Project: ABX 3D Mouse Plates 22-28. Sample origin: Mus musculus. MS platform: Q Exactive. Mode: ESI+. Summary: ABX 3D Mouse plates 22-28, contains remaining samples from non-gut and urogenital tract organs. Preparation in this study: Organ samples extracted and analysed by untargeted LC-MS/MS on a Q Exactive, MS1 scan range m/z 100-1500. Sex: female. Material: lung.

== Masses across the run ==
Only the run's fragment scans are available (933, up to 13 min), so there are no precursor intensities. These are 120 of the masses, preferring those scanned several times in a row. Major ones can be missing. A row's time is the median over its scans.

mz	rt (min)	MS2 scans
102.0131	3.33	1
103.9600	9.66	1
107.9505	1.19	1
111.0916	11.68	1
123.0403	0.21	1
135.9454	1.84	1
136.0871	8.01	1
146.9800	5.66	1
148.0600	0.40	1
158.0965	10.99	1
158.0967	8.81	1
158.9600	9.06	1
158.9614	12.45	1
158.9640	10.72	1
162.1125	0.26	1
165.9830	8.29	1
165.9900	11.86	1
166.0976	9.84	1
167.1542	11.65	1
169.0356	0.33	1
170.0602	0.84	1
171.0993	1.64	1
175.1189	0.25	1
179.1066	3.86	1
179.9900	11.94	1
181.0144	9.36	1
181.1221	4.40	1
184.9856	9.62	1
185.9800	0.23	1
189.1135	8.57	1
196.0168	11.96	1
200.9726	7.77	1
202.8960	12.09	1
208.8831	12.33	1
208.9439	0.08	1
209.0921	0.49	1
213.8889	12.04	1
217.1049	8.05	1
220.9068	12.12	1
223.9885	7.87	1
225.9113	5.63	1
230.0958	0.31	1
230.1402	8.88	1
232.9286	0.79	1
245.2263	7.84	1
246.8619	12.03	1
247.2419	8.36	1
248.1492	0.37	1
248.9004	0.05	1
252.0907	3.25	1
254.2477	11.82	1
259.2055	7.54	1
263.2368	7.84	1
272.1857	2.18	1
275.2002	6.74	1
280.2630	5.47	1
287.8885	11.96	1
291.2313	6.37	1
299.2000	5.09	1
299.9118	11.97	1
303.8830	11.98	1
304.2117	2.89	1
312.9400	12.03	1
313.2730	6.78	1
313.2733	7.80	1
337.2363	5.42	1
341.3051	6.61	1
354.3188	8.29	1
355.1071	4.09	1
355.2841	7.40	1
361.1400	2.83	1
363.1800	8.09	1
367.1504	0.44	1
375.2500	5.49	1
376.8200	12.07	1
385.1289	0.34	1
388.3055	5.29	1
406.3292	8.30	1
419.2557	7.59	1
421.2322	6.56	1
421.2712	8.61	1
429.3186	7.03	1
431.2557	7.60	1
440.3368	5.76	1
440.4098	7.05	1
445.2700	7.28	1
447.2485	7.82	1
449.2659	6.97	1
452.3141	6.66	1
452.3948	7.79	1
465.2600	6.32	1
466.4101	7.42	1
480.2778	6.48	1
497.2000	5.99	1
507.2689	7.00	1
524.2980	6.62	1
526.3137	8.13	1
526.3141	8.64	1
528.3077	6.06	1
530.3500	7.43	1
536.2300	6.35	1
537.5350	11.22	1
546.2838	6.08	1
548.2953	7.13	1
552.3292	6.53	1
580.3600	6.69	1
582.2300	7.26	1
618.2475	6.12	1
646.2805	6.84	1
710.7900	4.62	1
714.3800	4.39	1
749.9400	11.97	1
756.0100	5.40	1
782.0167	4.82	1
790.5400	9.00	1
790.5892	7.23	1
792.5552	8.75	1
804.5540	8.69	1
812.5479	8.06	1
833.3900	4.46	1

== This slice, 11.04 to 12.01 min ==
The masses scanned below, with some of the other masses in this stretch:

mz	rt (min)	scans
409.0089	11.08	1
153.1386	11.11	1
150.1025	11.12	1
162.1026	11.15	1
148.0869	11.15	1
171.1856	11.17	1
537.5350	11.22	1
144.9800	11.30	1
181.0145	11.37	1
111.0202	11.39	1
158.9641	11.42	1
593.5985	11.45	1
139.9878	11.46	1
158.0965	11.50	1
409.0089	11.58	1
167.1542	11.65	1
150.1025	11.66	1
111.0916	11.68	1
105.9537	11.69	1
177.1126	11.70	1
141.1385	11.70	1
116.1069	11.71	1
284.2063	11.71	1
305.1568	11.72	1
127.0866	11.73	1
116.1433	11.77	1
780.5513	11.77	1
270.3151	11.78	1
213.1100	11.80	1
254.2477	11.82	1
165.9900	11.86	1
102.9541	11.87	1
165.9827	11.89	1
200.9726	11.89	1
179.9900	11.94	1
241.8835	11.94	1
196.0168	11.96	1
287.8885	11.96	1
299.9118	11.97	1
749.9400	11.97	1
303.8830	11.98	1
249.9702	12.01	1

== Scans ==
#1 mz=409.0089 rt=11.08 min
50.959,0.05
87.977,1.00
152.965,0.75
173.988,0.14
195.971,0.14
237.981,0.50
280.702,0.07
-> Likely inorganic or metal-containing ion.

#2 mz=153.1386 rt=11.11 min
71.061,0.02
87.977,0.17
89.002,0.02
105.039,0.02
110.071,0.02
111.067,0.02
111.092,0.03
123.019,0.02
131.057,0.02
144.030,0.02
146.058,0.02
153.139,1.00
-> Best ion formula, uncertain: C9H17N2+.

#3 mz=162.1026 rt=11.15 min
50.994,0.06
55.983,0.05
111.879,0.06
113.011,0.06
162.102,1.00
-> Best ion formula, uncertain: C9H12N3+.

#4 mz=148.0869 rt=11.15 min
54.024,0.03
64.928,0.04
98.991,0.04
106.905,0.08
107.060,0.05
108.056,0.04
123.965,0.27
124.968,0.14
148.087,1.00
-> Likely inorganic or metal-containing ion.

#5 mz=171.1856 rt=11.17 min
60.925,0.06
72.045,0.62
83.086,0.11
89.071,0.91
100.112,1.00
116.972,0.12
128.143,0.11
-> C10H23N2+; most likely C10H22N2 as [M+H]+. No structure assigned.

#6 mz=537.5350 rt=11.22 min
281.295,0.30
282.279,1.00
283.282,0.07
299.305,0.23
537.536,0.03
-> [M+H]+ of C34H68N2O2; a weak lead is N-[2-(hexadecanoylamino)ethyl]hexadecanamide, CCCCCCCCCCCCCCCC(=O)NCCNC(=O)CCCCCCCCCCCCCCC or something close to it. Class: Fatty Acyls.
Assigned peaks: 537.536 C34H69N2O2+ (precursor); 299.305 C18H39N2O+; 282.279 C18H36NO+; 281.295 C18H37N2+

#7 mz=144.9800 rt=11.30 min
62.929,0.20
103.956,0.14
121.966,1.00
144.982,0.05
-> Likely inorganic or metal-containing ion. A better scan would help confirm this.

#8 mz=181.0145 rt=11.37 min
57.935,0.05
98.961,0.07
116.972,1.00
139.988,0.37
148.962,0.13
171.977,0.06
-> Likely inorganic or metal-containing ion.

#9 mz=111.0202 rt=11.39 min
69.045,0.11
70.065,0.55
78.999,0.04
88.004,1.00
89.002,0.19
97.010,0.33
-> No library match. Formula: undetermined.

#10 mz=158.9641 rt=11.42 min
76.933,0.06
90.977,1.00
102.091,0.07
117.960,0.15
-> Likely salt cluster ion.

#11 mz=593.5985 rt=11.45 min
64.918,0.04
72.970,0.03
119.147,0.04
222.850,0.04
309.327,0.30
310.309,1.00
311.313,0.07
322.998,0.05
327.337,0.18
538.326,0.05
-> Likely CCCCCCCCCCCCCCCCCC(=O)NCCNC(=O)CCCCCCCCCCCCCCCCC or a close isomer (C38H76N2O2, [M+H]+). Class: Fatty Acyls.
Assigned peaks: 327.337 C20H43N2O+; 310.309 C20H40NO+; 309.327 C20H41N2+

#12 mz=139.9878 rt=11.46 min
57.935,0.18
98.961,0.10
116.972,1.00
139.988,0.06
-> Probably not a sample metabolite as such: nickel adduct ion, NiC4H6N2+.

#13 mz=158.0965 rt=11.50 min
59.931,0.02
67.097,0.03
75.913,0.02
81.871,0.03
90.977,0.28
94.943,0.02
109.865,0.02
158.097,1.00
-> Likely inorganic or metal-containing ion. A better scan would help confirm this.

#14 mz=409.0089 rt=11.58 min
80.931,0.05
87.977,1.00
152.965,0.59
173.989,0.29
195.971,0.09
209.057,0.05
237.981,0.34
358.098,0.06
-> Likely inorganic or metal-containing ion.

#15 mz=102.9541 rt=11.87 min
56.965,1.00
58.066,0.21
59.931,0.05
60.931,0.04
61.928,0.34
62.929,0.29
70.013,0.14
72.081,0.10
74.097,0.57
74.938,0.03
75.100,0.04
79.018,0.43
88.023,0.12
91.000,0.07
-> Likely inorganic or metal-containing ion.

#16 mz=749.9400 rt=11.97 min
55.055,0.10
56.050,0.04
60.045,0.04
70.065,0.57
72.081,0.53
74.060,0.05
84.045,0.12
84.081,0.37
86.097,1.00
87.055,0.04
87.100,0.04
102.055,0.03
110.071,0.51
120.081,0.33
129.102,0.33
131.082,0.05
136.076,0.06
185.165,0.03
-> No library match. Formula: undetermined. By mass alone: 136.076 C8H10NO+, 129.102 C6H13N2O+, 120.081 C8H10N+, 110.071 C5H8N3+, 86.097 C5H12N+, 84.081 C5H10N+, 84.045 C4H6NO+, 72.081 C4H10N+, 70.065 C4H8N+, 55.055 C4H7+. Possible markers: 120.081 (phenylalanine immonium), 110.071 (histidine immonium), 86.097 (leucine or isoleucine immonium).

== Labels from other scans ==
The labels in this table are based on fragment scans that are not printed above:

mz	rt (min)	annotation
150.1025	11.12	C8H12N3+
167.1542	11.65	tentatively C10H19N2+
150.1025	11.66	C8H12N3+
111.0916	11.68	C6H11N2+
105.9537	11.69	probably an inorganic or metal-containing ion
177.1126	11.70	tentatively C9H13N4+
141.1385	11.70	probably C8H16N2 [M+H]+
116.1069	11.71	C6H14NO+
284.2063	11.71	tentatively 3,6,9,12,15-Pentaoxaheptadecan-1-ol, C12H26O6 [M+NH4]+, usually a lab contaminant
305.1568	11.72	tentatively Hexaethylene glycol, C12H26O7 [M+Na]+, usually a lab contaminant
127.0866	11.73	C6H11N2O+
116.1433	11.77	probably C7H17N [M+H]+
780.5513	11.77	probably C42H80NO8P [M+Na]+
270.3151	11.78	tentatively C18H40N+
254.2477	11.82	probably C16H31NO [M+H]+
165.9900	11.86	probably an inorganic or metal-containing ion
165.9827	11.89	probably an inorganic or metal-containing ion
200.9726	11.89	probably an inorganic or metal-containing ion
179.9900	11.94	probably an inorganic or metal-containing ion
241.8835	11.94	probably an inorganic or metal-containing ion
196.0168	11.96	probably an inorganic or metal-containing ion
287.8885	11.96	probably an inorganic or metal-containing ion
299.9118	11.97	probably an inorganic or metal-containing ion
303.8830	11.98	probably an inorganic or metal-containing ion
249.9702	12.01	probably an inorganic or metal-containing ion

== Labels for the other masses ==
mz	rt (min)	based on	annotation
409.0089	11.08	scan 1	probably an inorganic or metal-containing ion
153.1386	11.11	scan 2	tentatively C9H17N2+
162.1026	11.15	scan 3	tentatively C9H12N3+
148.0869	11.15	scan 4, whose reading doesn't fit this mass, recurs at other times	unknown (perhaps background, or a peak's tail)
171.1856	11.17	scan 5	probably C10H22N2 [M+H]+
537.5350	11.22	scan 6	tentatively N-[2-(hexadecanoylamino)ethyl]hexadecanamide or an isomer, C34H68N2O2 [M+H]+, usually a lab contaminant
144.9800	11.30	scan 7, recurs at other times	probably an inorganic or metal-containing ion (perhaps background, or a peak's tail)
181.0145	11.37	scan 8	probably an inorganic or metal-containing ion
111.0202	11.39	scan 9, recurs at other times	unknown (perhaps background, or a peak's tail)
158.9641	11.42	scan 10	probably a salt cluster ion
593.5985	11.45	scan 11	likely CCCCCCCCCCCCCCCCCC(=O)NCCNC(=O)CCCCCCCCCCCCCCCCC or an isomer, C38H76N2O2 [M+H]+, usually a lab contaminant
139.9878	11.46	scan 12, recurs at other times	probably a nickel adduct ion (perhaps background, or a peak's tail)
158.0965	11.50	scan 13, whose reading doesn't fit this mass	unknown
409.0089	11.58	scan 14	probably an inorganic or metal-containing ion
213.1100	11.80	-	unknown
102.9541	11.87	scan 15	probably an inorganic or metal-containing ion
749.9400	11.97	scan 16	unknown